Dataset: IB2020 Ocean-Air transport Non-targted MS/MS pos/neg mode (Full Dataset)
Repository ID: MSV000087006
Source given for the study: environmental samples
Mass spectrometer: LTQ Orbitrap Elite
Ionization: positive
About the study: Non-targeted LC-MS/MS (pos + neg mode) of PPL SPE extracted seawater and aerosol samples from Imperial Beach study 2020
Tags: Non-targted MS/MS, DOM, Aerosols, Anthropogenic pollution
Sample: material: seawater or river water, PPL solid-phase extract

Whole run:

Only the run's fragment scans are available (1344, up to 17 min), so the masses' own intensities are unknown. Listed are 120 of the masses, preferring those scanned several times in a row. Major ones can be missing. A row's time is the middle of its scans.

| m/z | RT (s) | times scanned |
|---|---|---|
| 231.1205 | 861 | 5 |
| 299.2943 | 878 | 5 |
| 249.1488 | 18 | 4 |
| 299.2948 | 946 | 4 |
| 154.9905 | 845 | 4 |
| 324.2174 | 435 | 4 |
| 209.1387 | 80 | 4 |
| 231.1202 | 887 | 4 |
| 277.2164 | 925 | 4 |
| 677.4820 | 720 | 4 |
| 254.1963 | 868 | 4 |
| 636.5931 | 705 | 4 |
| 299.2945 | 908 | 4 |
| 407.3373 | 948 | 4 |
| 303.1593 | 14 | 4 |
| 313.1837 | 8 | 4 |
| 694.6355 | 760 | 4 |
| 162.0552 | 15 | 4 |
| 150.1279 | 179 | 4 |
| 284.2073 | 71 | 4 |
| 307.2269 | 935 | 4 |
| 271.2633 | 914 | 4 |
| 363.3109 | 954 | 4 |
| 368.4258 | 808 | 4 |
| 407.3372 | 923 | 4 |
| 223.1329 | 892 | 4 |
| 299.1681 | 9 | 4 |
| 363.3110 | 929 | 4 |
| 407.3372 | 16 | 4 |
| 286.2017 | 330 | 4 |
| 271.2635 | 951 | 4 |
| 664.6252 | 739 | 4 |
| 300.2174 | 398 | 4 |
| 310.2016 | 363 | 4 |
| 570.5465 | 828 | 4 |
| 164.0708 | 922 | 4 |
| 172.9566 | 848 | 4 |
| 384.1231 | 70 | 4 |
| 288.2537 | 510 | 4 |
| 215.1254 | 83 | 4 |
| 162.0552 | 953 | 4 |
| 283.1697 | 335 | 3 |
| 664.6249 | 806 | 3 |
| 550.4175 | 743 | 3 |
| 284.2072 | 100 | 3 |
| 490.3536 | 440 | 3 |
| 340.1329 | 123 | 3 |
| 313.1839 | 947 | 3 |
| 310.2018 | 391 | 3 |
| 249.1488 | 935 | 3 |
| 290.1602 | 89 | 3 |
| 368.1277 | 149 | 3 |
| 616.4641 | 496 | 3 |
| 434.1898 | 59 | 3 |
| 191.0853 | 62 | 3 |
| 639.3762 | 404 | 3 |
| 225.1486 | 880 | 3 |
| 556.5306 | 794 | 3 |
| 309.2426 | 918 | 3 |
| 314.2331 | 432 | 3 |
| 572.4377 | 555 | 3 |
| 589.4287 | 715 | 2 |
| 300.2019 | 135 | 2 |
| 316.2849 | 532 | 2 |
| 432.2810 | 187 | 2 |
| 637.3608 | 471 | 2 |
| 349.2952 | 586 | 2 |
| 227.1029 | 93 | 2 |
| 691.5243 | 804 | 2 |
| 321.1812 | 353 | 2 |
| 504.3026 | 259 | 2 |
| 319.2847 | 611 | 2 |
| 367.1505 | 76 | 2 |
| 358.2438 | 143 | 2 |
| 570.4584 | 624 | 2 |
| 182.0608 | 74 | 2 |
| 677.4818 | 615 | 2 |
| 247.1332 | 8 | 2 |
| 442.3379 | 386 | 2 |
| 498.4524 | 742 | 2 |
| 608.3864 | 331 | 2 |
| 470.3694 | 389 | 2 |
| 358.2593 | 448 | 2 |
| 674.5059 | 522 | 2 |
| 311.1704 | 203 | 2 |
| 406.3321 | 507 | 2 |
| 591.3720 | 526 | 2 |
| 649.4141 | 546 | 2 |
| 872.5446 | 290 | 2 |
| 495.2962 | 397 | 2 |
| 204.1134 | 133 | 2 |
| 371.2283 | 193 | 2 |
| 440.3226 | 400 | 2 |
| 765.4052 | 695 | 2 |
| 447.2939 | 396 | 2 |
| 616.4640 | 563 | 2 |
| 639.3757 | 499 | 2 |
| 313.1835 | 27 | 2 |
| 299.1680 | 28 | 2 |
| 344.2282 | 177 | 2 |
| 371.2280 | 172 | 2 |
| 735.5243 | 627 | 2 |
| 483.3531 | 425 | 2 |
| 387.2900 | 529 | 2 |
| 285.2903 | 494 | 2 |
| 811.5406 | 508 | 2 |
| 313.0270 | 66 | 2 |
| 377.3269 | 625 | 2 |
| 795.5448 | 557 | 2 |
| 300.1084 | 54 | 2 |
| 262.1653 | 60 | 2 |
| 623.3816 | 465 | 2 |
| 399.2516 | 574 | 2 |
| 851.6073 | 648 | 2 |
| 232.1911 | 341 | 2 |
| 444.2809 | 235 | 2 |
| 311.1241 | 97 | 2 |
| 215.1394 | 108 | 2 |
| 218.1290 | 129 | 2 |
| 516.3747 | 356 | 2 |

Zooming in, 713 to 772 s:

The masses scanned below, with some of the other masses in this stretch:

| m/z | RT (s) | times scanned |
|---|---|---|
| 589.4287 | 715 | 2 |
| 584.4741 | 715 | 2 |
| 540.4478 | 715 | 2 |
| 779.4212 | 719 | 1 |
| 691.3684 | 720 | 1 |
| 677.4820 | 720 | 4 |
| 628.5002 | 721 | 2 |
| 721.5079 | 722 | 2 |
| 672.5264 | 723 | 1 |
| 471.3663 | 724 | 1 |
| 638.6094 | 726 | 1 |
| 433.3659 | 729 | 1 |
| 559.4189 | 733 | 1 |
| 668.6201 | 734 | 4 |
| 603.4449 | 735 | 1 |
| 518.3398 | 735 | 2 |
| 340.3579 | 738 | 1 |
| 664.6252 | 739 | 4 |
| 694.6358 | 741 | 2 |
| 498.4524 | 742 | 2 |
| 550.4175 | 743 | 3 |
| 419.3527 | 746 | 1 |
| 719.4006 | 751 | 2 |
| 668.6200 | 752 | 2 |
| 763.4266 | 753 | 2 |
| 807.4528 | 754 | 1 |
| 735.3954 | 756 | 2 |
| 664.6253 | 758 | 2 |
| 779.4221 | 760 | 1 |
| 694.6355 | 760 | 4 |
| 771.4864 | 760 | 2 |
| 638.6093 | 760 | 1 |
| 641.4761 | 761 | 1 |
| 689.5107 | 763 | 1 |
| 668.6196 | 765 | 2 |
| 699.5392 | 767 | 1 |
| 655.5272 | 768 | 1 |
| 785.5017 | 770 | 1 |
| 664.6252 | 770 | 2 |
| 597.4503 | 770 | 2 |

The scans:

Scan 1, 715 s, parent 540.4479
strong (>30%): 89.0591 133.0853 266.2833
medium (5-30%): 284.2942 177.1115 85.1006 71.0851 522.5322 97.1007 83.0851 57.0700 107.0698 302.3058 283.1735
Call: The ion is C28H62NO8+. Confidence 0.99. Likely class: Organooxygen compounds.
Annotated peaks: 284.2942: C18H38NO+; 283.1735: C12H27O7+; 266.2833: C18H36N+; 107.0698: C4H11O3+; 97.1007: C7H13+; 85.1006: C6H13+; 83.0851: C6H11+; 71.0851: C5H11+; 57.0700: C4H9+

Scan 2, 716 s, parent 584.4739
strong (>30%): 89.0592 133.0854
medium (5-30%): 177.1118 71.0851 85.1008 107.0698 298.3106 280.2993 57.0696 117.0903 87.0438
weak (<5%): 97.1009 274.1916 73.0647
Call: Tentatively CCCCCCCCCCCCCCOCCOCCOCCOCCOCCOCCOCCOCCO or a related isomer (C30H62O9, [M+NH4]+). Confidence 0.53.
Annotated peaks: 280.2993: C19H38N+; 177.1118: C8H17O4+; 133.0854: C6H13O3+; 117.0903: C6H13O2+; 107.0698: C4H11O3+; 97.1009: C7H13+; 89.0592: C4H9O2+; 87.0438: C4H7O2+; 85.1008: C6H13+; 73.0647: C4H9O+; 71.0851: C5H11+; 57.0696: C4H9+
Possible structures for C30H62O9 [M+NH4]+ (probability): CCCCCCCCCCCCCCOCCOCCOCCOCCOCCOCCOCCOCCO, p=0.35; something else, p=0.65

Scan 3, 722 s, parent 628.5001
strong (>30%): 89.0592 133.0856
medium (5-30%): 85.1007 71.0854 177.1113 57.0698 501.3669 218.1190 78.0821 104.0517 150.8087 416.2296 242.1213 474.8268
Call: Ion C32H70NO10+, likely [M+NH4]+ of C32H66O10; structure open. Confidence 0.75. Likely class: Organooxygen compounds.
Annotated peaks: 177.1113: C8H17O4+; 133.0856: C6H13O3+; 89.0592: C4H9O2+; 85.1007: C6H13+; 71.0854: C5H11+; 57.0698: C4H9+
Possible structures for C32H66O10 [M+NH4]+ (probability): CCCCCCCCCCCCCCOCCOCCOCCOCCOCCOCCOCCOCCOCCO, p=0.38; CCCCCCCCOCCOCCOCCOCCOCCOCCOCCOCCOCCOCCCCCC, p=0.11; something else, p=0.51

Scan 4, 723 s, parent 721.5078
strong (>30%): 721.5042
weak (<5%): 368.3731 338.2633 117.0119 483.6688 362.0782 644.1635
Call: The ion is C36H74NaO12+. Another ion of the same compound would help confirm this.

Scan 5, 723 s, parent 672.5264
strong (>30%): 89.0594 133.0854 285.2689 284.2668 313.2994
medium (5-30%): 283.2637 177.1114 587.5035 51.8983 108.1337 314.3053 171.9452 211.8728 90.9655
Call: Tentatively CCCCCCCCCCCCCCOCCOCCOCCOCCOCCOCCOCCOCCOCCOCCO or a related isomer (C34H70O11, [M+NH4]+).

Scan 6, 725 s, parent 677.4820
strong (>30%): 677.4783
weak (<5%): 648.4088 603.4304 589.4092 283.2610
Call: Comes out with scan 5, and the two masses fit one molecule, C34H70O11, as [M+NH4]+ there and [M+Na]+ here. So this ion is probably C34H70NaO11+.

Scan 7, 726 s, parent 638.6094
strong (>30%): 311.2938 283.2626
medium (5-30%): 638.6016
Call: Ion formula probably C40H80NO4+. Confidence 0.78.
Annotated peaks: 638.6016: C40H80NO4+ precursor; 311.2938: C20H39O2+; 283.2626: C18H35O2+

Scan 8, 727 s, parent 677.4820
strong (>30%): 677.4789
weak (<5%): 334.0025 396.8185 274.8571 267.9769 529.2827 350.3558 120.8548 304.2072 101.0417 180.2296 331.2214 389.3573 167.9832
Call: Appears at about the same time as scan 5, and together they fit one molecule, C34H70O11, as [M+NH4]+ there and [M+Na]+ here. That would make the ion C34H70NaO11+.

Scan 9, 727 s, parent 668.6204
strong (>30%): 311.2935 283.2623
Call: Ion formula probably C41H82NO5+.
Annotated peaks: 311.2935: C20H39O2+; 283.2623: C18H35O2+

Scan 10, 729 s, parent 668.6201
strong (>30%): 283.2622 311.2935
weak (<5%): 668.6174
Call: Ion formula probably C41H82NO5+. Confidence 0.79.
Annotated peaks: 668.6174: C41H82NO5+ precursor; 311.2935: C20H39O2+; 283.2622: C18H35O2+

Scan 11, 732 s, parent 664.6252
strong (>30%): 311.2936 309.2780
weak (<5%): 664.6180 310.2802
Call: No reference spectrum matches. Formula candidates: C42H82NO4+ 0.84. Assuming C42H82NO4+: fragments: 311.2936 C20H39O2+, 309.2780 C20H37O2+.

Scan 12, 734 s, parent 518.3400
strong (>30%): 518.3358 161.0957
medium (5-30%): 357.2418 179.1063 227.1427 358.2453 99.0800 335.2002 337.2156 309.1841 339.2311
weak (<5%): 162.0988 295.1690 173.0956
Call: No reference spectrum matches. No formula scored well. Fragments with one fitting formula: 99.0800 C6H11O+.

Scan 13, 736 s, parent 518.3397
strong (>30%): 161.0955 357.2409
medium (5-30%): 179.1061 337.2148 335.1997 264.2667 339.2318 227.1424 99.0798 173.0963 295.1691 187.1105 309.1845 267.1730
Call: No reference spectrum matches. Formula candidates: C30H49NO4P+ 0.43. Fragments with one fitting formula: 99.0798 C6H11O+.

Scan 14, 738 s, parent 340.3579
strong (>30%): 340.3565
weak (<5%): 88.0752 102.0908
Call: Ion C22H46NO+, likely [M+H]+ of C22H45NO; structure open. Confidence 0.88.
Annotated peaks: 340.3565: C22H46NO+ precursor; 102.0908: C5H12NO+; 88.0752: C4H10NO+
Possible structures for C22H45NO [M+H]+ (probability): Docosanamide, CCCCCCCCCCCCCCCCCCCCCC(N)=O, p=0.36; 4-octadecylmorpholine, CCCCCCCCCCCCCCCCCCN1CCOCC1, p=0.07; something else, p=0.57

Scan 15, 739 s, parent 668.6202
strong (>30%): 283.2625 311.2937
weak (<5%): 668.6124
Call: Ion formula probably C41H82NO5+.
Annotated peaks: 668.6124: C41H82NO5+ precursor; 311.2937: C20H39O2+; 283.2625: C18H35O2+

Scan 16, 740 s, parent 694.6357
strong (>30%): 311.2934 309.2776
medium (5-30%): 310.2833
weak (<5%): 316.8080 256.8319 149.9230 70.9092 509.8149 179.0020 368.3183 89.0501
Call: Ion formula probably C43H84NO5+. Confidence 0.59.
Annotated peaks: 311.2934: C20H39O2+; 309.2776: C20H37O2+
Possible structures for C43H84NO5 [M]+ (probability): CCCCCCCCC=CCCCCCCCC(=O)OCC[N+](C)(CCO)CCOC(=O)CCCCCCCCCCCCCCCCC, p=0.48; something else, p=0.52

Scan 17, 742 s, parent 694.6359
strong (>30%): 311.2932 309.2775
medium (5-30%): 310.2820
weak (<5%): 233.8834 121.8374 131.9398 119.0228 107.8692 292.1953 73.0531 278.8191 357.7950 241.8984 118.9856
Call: Ion formula probably C43H84NO5+. Confidence 0.59.
Annotated peaks: 311.2932: C20H39O2+; 309.2775: C20H37O2+
Possible structures for C43H84NO5 [M]+ (probability): CCCCCCCCC=CCCCCCCCC(=O)OCC[N+](C)(CCO)CCOC(=O)CCCCCCCCCCCCCCCCC, p=0.48; something else, p=0.52

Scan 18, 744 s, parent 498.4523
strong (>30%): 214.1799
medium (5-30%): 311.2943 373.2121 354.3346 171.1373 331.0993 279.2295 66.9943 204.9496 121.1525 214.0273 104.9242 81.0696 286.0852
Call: The ion is C30H60NO4+. Confidence 0.92.
Annotated peaks: 354.3346: C22H44NO2+; 311.2943: C20H39O2+; 214.1799: C12H24NO2+; 171.1373: C10H19O2+; 81.0696: C6H9+

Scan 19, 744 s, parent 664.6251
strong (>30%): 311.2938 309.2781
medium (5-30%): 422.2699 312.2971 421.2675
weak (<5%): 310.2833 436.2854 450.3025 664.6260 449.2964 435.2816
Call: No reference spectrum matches. Formula candidates: C42H82NO4+ 0.82. Assuming C42H82NO4+: fragment formulas: 311.2938 C20H39O2+, 309.2781 C20H37O2+.

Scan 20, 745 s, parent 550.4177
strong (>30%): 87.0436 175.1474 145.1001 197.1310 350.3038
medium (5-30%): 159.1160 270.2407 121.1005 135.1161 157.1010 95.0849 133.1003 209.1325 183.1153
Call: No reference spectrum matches. No formula scored well. Fragments with one fitting formula: 159.1160 C12H15+, 157.1010 C12H13+, 135.1161 C10H15+, 133.1003 C10H13+, 121.1005 C9H13+, 95.0849 C7H11+, 87.0436 C4H7O2+.

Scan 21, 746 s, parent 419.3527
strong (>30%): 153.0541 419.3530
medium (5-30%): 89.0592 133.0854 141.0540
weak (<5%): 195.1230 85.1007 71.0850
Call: Ion C27H47O3+, likely [M+H]+ of C27H46O3; structure open. Confidence 0.87.
Annotated peaks: 419.3530: C27H47O3+ precursor; 153.0541: C8H9O3+; 141.0540: C7H9O3+
Possible structures for C27H46O3 [M+H]+ (probability): CCCCCCCCCCCCCCCCCCCCC1=CC(=O)C=C(OC)C1=O (in silico), p=0.08; COc1c(O)cc(O)cc1CCC(C)CCCC(C)CCCC(C)CCC=C(C)C, p=0.04; something else, p=0.88

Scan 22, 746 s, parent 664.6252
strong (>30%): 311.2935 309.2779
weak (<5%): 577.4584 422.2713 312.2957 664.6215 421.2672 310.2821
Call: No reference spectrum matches. Formula candidates: C42H82NO4+ 0.67. Assuming C42H82NO4+: fragments: 311.2935 C20H39O2+, 309.2779 C20H37O2+.

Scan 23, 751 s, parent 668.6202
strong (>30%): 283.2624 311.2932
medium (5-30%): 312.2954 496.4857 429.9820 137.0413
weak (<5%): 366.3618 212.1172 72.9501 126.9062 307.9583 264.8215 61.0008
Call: The ion is C41H82NO5+. This scan alone may not settle the call. Confidence 0.94.
Annotated peaks: 311.2932: C20H39O2+; 283.2624: C18H35O2+

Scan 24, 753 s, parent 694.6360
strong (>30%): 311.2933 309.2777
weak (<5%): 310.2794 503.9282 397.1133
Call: Ion C43H84NO5+, likely [M+NH4]+ of C43H80O5; structure open. This scan alone may not settle the call. Confidence 0.74.
Annotated peaks: 311.2933: C20H39O2+; 309.2777: C20H37O2+

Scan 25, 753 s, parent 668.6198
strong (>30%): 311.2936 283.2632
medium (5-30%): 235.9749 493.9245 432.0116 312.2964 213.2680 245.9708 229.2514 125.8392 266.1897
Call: The ion is C41H82NO5+.

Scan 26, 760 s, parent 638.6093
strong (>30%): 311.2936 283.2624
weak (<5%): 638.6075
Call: Ion formula probably C40H80NO4+. Confidence 0.85.
Annotated peaks: 638.6075: C40H80NO4+ precursor; 311.2936: C20H39O2+; 283.2624: C18H35O2+

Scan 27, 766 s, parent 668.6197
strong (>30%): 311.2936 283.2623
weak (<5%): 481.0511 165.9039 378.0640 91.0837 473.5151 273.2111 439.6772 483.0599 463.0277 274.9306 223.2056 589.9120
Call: The ion is C41H82NO5+. Confidence 0.95.
Annotated peaks: 311.2936: C20H39O2+; 283.2623: C18H35O2+

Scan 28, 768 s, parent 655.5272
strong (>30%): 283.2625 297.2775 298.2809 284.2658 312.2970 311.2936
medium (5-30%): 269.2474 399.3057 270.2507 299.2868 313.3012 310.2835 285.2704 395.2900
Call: Tentatively CC(C)CCCCCCCCCCCC(=O)OC(CCCCCCCCCCCC(C)C)CC(=O)NCC(=O)NC(CO)C(=O)O or a related isomer (C37H70N2O7, [M+H]+). This scan alone may not settle the call. Confidence 0.51.
Annotated peaks: 395.2900: C22H39N2O4+; 311.2936: C20H39O2+; 297.2775: C19H37O2+; 283.2625: C18H35O2+; 269.2474: C17H33O2+
Possible structures for C37H70N2O7 [M+H]+ (probability): CC(C)CCCCCCCCCCCC(=O)OC(CCCCCCCCCCCC(C)C)CC(=O)NCC(=O)NC(CO)C(=O)O, p=0.26; NAGlySer 15:0/17:0, CCCCCCCCCCCCCCC(=O)OC(CCCCCCCC)CCCCCCCC(=O)NCC(=O)NC(CO)C(=O)O, p=0.06; something else, p=0.68

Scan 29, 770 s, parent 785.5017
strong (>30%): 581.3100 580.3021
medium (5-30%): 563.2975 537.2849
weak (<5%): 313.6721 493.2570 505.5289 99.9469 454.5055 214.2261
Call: Ion C50H65N4O4+, likely [M+H]+ of C50H64N4O4; structure open. Confidence 0.75. Likely class: Tetrapyrroles and derivatives.
Annotated peaks: 581.3100: C35H41N4O4+; 580.3021: C35H40N4O4+•; 537.2849: C33H37N4O3+
Possible structures for C50H64N4O4 [M+H]+ (probability): CCCC1=C(C)c2cc3nc(cc4[nH]c(c5c6[nH]c(cc1n2)c(CC)c6C(O)=C5)C(CCC(=O)OCC=C(C)CCC=C(C)CCC=C(C)C)C4C)C(C)=C3C(C)O, p=0.26; CCC1=C(C)c2cc3[nH]c(c(C)c4nc(c5c6[nH]c(cc1n2)c(CC)c6C(=O)C5)C(CCC(=O)OCC=C(C)CCC=C(C)CCC=C(C)C)C4C)c(C)c3C(C)O, p=0.24; CC(C)=CCCC(C)=CCCC(C)=CCOC(=O)CCC1c2nc(cc3[nH]c(cc4nc(cc5[nH]c6c2CC(=O)c6c5C)C(CC(C)C)=C4C)c(C(C)O)c3C)C1C, p=0.07; something else, p=0.43

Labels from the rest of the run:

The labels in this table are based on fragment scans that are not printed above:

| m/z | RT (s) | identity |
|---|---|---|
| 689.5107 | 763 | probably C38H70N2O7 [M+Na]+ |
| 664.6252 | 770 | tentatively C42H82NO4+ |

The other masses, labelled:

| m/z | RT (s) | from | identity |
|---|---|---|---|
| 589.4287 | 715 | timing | probably [M+Na]+ of the molecule that gives 584.4741 (tentatively CCCCCCCCCCCCCCOCCOCCOCCOCCOCCOCCOCCOCCO or an isomer), usually a lab contaminant |
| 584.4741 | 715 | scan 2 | tentatively CCCCCCCCCCCCCCOCCOCCOCCOCCOCCOCCOCCOCCO or an isomer, C30H62O9 [M+NH4]+, usually a lab contaminant |
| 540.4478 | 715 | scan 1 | C28H62NO8+ |
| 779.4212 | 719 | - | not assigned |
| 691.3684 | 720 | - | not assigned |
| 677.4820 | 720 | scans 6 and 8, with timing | probably [M+Na]+ of the molecule that gives 672.5264 (C34H70O11), usually a lab contaminant |
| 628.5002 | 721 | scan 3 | probably C32H66O10 [M+NH4]+ |
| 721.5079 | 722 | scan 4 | probably C36H74NaO12+ |
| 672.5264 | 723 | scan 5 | tentatively CCCCCCCCCCCCCCOCCOCCOCCOCCOCCOCCOCCOCCOCCOCCO or an isomer, C34H70O11 [M+NH4]+, usually a lab contaminant |
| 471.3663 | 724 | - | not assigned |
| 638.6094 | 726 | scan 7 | tentatively C40H80NO4+ |
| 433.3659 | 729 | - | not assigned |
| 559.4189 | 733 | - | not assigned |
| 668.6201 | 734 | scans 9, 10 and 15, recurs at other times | tentatively C41H82NO5+ (perhaps background, or a peak's tail) |
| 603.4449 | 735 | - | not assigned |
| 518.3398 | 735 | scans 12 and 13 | not assigned |
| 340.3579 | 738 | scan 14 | probably C22H45NO [M+H]+ |
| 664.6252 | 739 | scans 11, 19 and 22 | not assigned |
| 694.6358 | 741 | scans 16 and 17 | tentatively C43H84NO5+ |
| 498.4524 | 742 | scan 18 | C30H60NO4+ |
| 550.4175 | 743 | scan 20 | not assigned |
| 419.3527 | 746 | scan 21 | probably C27H46O3 [M+H]+ |
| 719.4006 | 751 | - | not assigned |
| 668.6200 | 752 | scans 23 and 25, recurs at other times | probably C41H82NO5+ (perhaps background, or a peak's tail) |
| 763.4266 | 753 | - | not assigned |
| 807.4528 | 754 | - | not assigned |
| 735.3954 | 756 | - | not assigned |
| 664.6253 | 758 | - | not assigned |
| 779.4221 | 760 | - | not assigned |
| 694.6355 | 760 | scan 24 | probably C43H80O5 [M+NH4]+ |
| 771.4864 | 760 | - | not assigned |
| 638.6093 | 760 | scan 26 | tentatively C40H80NO4+ |
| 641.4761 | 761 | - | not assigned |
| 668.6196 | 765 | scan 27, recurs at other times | C41H82NO5+ (perhaps background, or a peak's tail) |
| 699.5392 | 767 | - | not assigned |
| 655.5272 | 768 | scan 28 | tentatively CC(C)CCCCCCCCCCCC(=O)OC(CCCCCCCCCCCC(C)C)CC(=O)NCC(=O)NC(CO)C(=O)O or an isomer, C37H70N2O7 [M+H]+ |
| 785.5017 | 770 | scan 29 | probably C50H64N4O4 [M+H]+ |
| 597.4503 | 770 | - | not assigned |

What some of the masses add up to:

- At 715 s, 2 masses probably come from one molecule, tentatively CCCCCCCCCCCCCCOCCOCCOCCOCCOCCOCCOCCOCCO or an isomer (C30H62O9), usually a lab contaminant: 584.4741 [M+NH4]+ and 589.4287 [M+Na]+.
- At 723 s, 2 masses probably come from one molecule, tentatively CCCCCCCCCCCCCCOCCOCCOCCOCCOCCOCCOCCOCCOCCOCCO or an isomer (C34H70O11), usually a lab contaminant: 672.5264 [M+NH4]+ and 677.4820 [M+Na]+.